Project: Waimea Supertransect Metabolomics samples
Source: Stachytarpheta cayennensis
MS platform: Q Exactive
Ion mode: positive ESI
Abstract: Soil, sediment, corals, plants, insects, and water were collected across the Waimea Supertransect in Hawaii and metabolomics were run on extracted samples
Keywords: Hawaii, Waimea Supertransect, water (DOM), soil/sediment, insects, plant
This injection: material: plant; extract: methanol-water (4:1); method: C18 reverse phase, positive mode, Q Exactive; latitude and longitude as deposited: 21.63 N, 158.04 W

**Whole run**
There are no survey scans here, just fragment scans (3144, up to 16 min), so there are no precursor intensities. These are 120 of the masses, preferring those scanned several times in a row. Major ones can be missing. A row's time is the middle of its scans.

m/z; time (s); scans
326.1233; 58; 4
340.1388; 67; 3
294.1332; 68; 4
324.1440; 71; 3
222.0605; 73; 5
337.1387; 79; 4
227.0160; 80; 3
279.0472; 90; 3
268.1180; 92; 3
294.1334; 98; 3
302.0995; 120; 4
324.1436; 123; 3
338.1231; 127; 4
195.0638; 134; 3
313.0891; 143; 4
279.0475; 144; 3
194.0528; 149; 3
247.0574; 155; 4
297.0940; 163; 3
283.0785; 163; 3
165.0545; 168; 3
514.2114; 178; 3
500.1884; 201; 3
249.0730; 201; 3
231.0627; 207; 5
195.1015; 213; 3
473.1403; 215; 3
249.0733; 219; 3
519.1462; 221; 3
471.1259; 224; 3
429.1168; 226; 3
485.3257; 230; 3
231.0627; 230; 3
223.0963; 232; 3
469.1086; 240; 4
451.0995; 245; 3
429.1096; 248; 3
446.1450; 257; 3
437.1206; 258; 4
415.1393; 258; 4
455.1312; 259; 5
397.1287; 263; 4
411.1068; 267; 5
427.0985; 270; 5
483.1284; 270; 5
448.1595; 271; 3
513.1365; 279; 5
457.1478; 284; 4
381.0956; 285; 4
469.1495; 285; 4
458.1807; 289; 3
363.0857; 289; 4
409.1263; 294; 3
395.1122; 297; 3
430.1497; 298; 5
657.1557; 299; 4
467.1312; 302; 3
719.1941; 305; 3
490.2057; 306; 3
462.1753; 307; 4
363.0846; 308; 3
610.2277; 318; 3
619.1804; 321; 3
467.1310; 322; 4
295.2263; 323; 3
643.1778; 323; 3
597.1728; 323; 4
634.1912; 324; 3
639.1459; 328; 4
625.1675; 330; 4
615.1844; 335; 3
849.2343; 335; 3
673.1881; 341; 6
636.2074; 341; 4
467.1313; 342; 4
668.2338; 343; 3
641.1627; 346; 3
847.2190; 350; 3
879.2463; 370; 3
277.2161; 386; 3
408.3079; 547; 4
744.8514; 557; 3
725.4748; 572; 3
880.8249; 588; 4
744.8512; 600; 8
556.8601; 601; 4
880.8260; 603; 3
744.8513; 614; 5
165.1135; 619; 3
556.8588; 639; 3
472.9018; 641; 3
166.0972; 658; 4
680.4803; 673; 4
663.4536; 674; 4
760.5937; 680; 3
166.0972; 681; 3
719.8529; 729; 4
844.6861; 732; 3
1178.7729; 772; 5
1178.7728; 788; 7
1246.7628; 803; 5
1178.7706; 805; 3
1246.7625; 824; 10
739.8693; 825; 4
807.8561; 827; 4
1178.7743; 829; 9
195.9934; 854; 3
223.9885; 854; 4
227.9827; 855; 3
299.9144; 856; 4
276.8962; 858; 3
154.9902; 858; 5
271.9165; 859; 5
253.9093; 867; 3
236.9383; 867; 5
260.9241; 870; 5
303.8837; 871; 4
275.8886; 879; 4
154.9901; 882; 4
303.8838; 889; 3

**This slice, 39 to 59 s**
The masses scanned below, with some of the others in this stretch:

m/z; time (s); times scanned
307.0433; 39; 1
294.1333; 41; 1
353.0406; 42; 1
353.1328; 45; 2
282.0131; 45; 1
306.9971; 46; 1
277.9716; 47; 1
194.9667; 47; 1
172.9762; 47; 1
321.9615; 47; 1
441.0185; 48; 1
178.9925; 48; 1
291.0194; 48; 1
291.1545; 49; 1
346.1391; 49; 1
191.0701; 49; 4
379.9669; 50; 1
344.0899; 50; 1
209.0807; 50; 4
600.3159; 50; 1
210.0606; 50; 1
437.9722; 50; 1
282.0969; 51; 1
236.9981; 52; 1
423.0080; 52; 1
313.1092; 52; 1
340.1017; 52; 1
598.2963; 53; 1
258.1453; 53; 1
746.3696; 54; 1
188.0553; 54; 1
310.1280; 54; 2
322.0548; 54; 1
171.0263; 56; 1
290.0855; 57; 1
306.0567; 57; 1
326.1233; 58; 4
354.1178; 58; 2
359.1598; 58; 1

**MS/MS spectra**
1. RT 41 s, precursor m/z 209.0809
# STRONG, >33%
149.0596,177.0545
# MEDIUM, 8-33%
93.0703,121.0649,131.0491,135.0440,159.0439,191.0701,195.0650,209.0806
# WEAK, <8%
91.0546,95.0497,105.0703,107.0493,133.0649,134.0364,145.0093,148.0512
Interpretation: Ion formula C11H13O4+; adduct and structure open.
Peak assignments: 91.0546 = C7H7+; 93.0703 = C7H9+; 107.0493 = C7H7O+; 121.0649 = C8H9O+ loss of C3H4O3; 131.0491 = C9H7O+ loss of C2H6O3; 135.0440 = C8H7O2+ loss of C3H6O2; 149.0596 = C9H9O2+ loss of C2H4O2; 159.0439 = C10H7O2+; 177.0545 = C10H9O3+ loss of CH4O; 191.0701 = C11H11O3+ loss of H2O; 195.0650 = C10H11O4+ loss of CH2; 209.0806 = C11H13O4+ (precursor)

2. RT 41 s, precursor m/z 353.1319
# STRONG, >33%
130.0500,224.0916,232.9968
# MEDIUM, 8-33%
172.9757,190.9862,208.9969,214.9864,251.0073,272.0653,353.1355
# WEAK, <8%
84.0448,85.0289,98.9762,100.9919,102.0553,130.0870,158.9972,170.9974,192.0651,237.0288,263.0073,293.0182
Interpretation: Low-mass fragments fit 130.0500 C5H8NO3+, 102.0553 C4H8NO2+, 85.0289 C4H5O2+.

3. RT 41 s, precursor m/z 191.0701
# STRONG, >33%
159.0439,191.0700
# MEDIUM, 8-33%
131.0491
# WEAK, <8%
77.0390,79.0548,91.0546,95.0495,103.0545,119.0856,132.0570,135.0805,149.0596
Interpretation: Ion formula C11H11O3+; adduct and structure open.
Peak assignments: 103.0545 = C8H7+ loss of C3H4O3; 119.0856 = C9H11+ loss of C2O3; 131.0491 = C9H7O+ loss of C2H4O2; 159.0439 = C10H7O2+ loss of CH4O; 191.0700 = C11H11O3+ (precursor)

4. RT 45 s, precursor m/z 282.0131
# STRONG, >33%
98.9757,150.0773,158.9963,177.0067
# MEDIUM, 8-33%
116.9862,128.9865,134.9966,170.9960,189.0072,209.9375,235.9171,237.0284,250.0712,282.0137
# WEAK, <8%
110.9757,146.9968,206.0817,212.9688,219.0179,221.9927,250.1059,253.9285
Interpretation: Probably not a sample metabolite as such: calcium adduct ion, CaC6H12NO9+.

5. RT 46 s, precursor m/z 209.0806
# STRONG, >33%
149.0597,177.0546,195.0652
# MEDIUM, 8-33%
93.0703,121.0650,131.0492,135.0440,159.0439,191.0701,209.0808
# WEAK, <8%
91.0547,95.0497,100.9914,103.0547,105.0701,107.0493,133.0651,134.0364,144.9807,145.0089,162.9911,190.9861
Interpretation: Ion formula C11H13O4+; adduct and structure open.
Peak assignments: 91.0547 = C7H7+; 93.0703 = C7H9+; 107.0493 = C7H7O+; 121.0650 = C8H9O+ loss of C3H4O3; 131.0492 = C9H7O+ loss of C2H6O3; 135.0440 = C8H7O2+ loss of C3H6O2; 149.0597 = C9H9O2+ loss of C2H4O2; 159.0439 = C10H7O2+; 177.0546 = C10H9O3+ loss of CH4O; 191.0701 = C11H11O3+ loss of H2O; 195.0652 = C10H11O4+ loss of CH2; 209.0808 = C11H13O4+ (precursor)

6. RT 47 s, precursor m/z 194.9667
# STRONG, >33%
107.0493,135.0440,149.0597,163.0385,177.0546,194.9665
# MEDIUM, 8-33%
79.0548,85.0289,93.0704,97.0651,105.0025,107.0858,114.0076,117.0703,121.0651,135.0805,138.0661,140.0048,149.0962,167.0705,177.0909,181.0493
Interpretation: No confident match or formula.

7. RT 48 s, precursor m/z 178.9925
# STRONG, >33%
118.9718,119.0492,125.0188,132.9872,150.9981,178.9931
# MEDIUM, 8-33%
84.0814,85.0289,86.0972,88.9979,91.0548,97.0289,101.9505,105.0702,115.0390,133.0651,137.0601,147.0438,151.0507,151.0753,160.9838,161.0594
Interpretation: Mass differences fit CO to 150.9981, CH2O2 to 132.9872, C2H4O2 to 118.9718.

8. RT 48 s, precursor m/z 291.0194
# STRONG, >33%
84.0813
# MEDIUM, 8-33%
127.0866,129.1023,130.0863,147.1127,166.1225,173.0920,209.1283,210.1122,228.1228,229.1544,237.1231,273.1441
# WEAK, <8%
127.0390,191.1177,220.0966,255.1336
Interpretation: Low-mass fragments fit 84.0813 C5H10N+. Commonly read as 84.0813 (lysine or pipecolate immonium), though other structures fit.

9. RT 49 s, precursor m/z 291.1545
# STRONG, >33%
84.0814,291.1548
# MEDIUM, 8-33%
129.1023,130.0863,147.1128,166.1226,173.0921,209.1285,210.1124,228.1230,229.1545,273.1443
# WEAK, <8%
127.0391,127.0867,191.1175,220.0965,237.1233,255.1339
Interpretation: Likely formula C12H22N2O6 ([M+H]+, ion C12H23N2O6+). Likely class: Carboxylic acids and derivatives.
Structure candidates for C12H22N2O6 [M+H]+, most likely first: CC(O)(CC(=O)O)CC(=O)NCCCCC(N)C(=O)O (in silico) 0.16; CC(O)(CC(=O)O)CC(=O)NC(CCCCN)C(=O)O 0.10; something else 0.74
Peak assignments: 84.0814 = C5H10N+; 127.0867 = C6H11N2O+; 129.1023 = C6H13N2O+; 130.0863 = C6H12NO2+; 147.1128 = C6H15N2O2+; 166.1226 = C10H16NO+; 173.0921 = C7H13N2O3+; 191.1175 = C11H15N2O+; 209.1285 = C11H17N2O2+; 210.1124 = C11H16NO3+; 228.1230 = C11H18NO4+ loss of CH5NO2; 229.1545 = C11H21N2O3+ loss of CH2O3; 237.1233 = C12H17N2O3+ loss of 3 H2O; 255.1339 = C12H19N2O4+ loss of 2 H2O; 273.1443 = C12H21N2O5+ loss of H2O; 291.1548 = C12H23N2O6+ (precursor)

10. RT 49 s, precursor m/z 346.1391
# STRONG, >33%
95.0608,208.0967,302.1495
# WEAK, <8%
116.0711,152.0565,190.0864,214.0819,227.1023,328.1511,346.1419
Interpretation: Mass differences fit CO2 to 302.1495. Ranked ion formulas (unconfirmed): C17H20N3O5+, score 0.80. Top candidate: [M+H]+ of C17H19N3O5. Assuming C17H20N3O5+: peaks explained: 302.1495 C16H20N3O3+, 227.1023 C10H15N2O4+, 208.0967 C11H14NO3+, 152.0565 C4H10NO5+, 95.0608 C5H7N2+.

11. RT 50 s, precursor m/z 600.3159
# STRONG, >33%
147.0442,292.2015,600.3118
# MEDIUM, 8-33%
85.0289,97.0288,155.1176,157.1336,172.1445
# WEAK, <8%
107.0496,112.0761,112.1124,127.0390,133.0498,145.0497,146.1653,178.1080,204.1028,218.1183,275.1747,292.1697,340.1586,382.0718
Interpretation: Low-mass fragments fit 172.1445 C8H18N3O+, 157.1336 C8H17N2O+, 146.1653 C7H20N3+, 145.0497 C6H9O4+, 133.0498 C5H9O4+, 127.0390 C6H7O3+, 112.1124 C7H14N+, 112.0761 C6H10NO+, 107.0496 C7H7O+, 97.0288 C5H5O2+, 85.0289 C4H5O2+.

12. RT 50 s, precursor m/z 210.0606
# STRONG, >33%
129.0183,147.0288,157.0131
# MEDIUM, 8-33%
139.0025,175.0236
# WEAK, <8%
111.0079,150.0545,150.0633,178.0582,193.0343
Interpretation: [M+NH4]+ of Citric acid (C6H8O7); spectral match. O=C(O)CC(O)(CC(=O)O)C(=O)O.
Peak assignments: 111.0079 = C5H3O3+; 129.0183 = C5H5O4+; 147.0288 = C5H7O5+ loss of CH5NO2; 157.0131 = C6H5O5+ loss of 2 H2O + NH3; 175.0236 = C6H7O6+ loss of H2O + NH3; 193.0343 = C6H9O7+ loss of NH3

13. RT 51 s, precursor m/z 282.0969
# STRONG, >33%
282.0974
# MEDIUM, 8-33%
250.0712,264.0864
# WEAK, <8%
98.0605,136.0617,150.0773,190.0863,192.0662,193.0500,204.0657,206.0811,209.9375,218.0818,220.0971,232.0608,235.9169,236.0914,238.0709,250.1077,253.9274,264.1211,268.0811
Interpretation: Tentative composition C13H16NO6+.
Peak assignments: 136.0617 = C4H10NO4+; 150.0773 = C5H12NO4+; 206.0811 = C11H12NO3+ loss of C2H4O3; 220.0971 = C12H14NO3+ loss of CH2O3; 232.0608 = C12H10NO4+; 236.0914 = C12H14NO4+ loss of CH2O2; 250.0712 = C12H12NO5+ loss of CH4O; 264.0864 = C13H14NO5+ loss of H2O; 282.0974 = C13H16NO6+ (precursor)

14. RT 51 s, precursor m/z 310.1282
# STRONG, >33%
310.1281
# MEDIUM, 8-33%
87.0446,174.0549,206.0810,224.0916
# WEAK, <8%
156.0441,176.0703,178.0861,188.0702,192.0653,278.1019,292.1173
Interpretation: Likely formula C15H19NO6 ([M+H]+, ion C15H20NO6+).
Peak assignments: 87.0446 = C4H7O2+; 174.0549 = C10H8NO2+; 192.0653 = C10H10NO3+; 206.0810 = C11H12NO3+; 224.0916 = C11H14NO4+ loss of C4H6O2; 278.1019 = C14H16NO5+ loss of CH4O; 310.1281 = C15H20NO6+ (precursor)

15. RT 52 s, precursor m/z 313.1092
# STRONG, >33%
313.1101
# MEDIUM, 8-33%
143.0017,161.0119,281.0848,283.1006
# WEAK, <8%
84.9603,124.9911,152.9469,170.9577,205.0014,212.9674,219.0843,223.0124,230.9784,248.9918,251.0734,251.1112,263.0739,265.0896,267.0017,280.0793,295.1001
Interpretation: Probably not a sample metabolite as such: calcium adduct ion, CaC9H25N2O5S+.

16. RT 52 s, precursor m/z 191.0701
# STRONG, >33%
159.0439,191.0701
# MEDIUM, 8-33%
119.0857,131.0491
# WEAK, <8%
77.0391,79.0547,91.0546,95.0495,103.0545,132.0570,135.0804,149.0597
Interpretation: Ion formula C11H11O3+; adduct and structure open.
Peak assignments: 95.0495 = C6H7O+ loss of C5H4O2; 103.0545 = C8H7+ loss of C3H4O3; 119.0857 = C9H11+ loss of C2O3; 131.0491 = C9H7O+ loss of C2H4O2; 159.0439 = C10H7O2+ loss of CH4O; 191.0701 = C11H11O3+ (precursor)

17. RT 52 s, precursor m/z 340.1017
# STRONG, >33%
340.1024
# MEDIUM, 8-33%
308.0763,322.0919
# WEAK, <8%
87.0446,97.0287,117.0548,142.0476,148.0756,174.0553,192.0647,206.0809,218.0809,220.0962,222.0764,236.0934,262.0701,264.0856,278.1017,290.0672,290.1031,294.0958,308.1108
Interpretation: Mass differences fit H2O to 322.0919, CH4O to 308.0763. Low-mass fragments fit 148.0756 C9H10NO+, 117.0548 C5H9O3+, 97.0287 C5H5O2+.

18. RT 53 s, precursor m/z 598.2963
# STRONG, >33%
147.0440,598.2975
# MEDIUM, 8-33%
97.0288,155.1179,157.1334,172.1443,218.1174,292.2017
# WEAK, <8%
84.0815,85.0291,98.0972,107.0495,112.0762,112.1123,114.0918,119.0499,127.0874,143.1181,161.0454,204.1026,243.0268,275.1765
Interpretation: Low-mass fragments fit 172.1443 C8H18N3O+, 155.1179 C8H15N2O+, 143.1181 C7H15N2O+, 114.0918 C6H12NO+, 112.1123 C7H14N+, 112.0762 C6H10NO+, 107.0495 C7H7O+, 97.0288 C5H5O2+, 85.0291 C4H5O2+. Ranked ion formulas (unconfirmed): C28H44N3O11+, score 0.30.

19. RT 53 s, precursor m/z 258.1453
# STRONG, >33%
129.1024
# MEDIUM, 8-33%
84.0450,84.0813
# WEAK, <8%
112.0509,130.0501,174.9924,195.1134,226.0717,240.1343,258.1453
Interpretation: Likely formula C11H19N3O4 ([M+H]+, ion C11H20N3O4+). Likely class: Carboxylic acids and derivatives.
Structure candidates, most likely first: NC(CCC(=O)NC1CCCCNC1=O)C(=O)O as [M+H]+ (in silico) 0.15; gamma-Glutamyllysine, NCCCCC(NC(=O)CCC(N)C(=O)O)C(=O)O as [M+H-H2O]+ 0.04; 4-amino-5-oxo-5-[(2-oxoazepan-3-yl)amino]pentanoic acid, NC(CCC(=O)O)C(=O)NC1CCCCNC1=O as [M+H]+ 0.03; something else 0.78
Peak assignments: 84.0450 = C4H6NO+; 84.0813 = C5H10N+; 112.0509 = C4H6N3O+; 129.1024 = C6H13N2O+; 130.0501 = C5H8NO3+; 258.1453 = C11H20N3O4+ (precursor)

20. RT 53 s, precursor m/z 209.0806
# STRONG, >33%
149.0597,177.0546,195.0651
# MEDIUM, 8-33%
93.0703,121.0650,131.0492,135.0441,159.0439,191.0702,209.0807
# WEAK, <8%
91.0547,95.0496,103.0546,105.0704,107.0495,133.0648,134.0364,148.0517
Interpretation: Ion formula C11H13O4+; adduct and structure open.
Peak assignments: 91.0547 = C7H7+; 93.0703 = C7H9+; 107.0495 = C7H7O+; 121.0650 = C8H9O+ loss of C3H4O3; 131.0492 = C9H7O+ loss of C2H6O3; 135.0441 = C8H7O2+ loss of C3H6O2; 149.0597 = C9H9O2+ loss of C2H4O2; 159.0439 = C10H7O2+; 177.0546 = C10H9O3+ loss of CH4O; 191.0702 = C11H11O3+ loss of H2O; 195.0651 = C10H11O4+ loss of CH2; 209.0807 = C11H13O4+ (precursor)

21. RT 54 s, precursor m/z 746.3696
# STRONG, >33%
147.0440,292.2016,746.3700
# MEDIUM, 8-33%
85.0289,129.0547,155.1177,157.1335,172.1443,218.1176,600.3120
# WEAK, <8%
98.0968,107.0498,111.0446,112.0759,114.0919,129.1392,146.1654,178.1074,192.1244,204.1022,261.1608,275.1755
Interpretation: Mass differences fit C6H10O4 to 600.3120. Low-mass fragments fit 172.1443 C8H18N3O+, 157.1335 C8H17N2O+, 129.0547 C6H9O3+, 114.0919 C6H12NO+, 112.0759 C6H10NO+, 107.0498 C7H7O+, 85.0289 C4H5O2+. Ranked ion formulas (unconfirmed): C34H56N3O15+, score 0.32.

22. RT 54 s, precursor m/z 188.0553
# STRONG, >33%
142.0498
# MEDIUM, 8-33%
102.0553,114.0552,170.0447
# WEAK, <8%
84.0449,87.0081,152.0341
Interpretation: Ion formula C7H10NO5+; adduct and structure open.
Structure candidates for C7H9NO5 [M+H]+, most likely first: Macpca, O=C(O)CC(=O)NC1(C(=O)O)CC1 0.22; something else 0.78
Peak assignments: 102.0553 = C4H8NO2+ loss of C3H2O3; 114.0552 = C5H8NO2+ loss of C2H2O3; 142.0498 = C6H8NO3+ loss of CH2O2; 170.0447 = C7H8NO4+ loss of H2O

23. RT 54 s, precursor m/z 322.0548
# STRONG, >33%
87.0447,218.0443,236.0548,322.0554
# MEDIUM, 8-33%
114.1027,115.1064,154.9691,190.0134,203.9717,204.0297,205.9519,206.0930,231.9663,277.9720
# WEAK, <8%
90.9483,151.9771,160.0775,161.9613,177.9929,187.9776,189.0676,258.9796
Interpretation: Mass differences fit C3H2O3 to 236.0548, C5H8O4 to 190.0134. Low-mass fragments fit 114.1027 C5H12N3+, 87.0447 C4H7O2+.

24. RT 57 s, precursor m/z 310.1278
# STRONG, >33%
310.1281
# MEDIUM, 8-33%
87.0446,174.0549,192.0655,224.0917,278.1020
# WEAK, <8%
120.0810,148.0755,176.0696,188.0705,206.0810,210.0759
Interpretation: Ion formula C15H20NO6+; adduct and structure open.
Peak assignments: 87.0446 = C4H7O2+; 148.0755 = C9H10NO+; 174.0549 = C10H8NO2+; 188.0705 = C11H10NO2+; 192.0655 = C10H10NO3+; 206.0810 = C11H12NO3+; 210.0759 = C10H12NO4+; 224.0917 = C11H14NO4+ loss of C4H6O2; 278.1020 = C14H16NO5+ loss of CH4O; 310.1281 = C15H20NO6+ (precursor)

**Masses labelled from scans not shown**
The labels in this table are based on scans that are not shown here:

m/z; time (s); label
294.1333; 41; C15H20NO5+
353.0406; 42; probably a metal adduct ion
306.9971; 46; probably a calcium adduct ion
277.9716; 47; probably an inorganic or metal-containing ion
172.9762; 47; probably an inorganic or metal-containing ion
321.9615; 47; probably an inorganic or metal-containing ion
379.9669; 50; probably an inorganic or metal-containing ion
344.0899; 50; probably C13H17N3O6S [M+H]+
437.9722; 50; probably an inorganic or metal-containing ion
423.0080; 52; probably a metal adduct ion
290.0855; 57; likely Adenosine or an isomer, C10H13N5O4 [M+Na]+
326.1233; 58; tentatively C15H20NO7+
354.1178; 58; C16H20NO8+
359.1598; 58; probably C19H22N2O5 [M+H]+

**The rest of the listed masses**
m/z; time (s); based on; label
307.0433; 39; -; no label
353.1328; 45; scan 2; no label
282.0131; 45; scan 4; probably a calcium adduct ion
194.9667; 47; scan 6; no label
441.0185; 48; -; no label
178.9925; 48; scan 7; no label
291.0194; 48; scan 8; no label
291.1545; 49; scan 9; probably C12H22N2O6 [M+H]+
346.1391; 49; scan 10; no label
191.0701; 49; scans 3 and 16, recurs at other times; C11H11O3+ (perhaps background, or a peak's tail)
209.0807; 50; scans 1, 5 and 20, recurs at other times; C11H13O4+ (perhaps background, or a peak's tail)
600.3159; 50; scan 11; no label
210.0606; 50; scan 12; putatively Citric acid, C6H8O7 [M+NH4]+
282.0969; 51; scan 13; tentatively C13H16NO6+
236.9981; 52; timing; probably [M+2Na-H]+ of the molecule that gives 210.0606 (putatively Citric acid)
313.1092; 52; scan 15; probably a calcium adduct ion
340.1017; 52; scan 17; no label
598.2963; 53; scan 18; no label
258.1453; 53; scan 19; probably C11H19N3O4 [M+H]+
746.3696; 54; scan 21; no label
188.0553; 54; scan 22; C7H10NO5+
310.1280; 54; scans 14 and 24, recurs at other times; probably C15H19NO6 [M+H]+ (perhaps background, or a peak's tail)
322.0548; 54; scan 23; no label
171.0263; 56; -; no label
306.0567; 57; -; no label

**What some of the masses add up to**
- At 50 s, 2 masses probably come from one molecule, putatively Citric acid (C6H8O7): 210.0606 [M+NH4]+ and 236.9981 [M+2Na-H]+.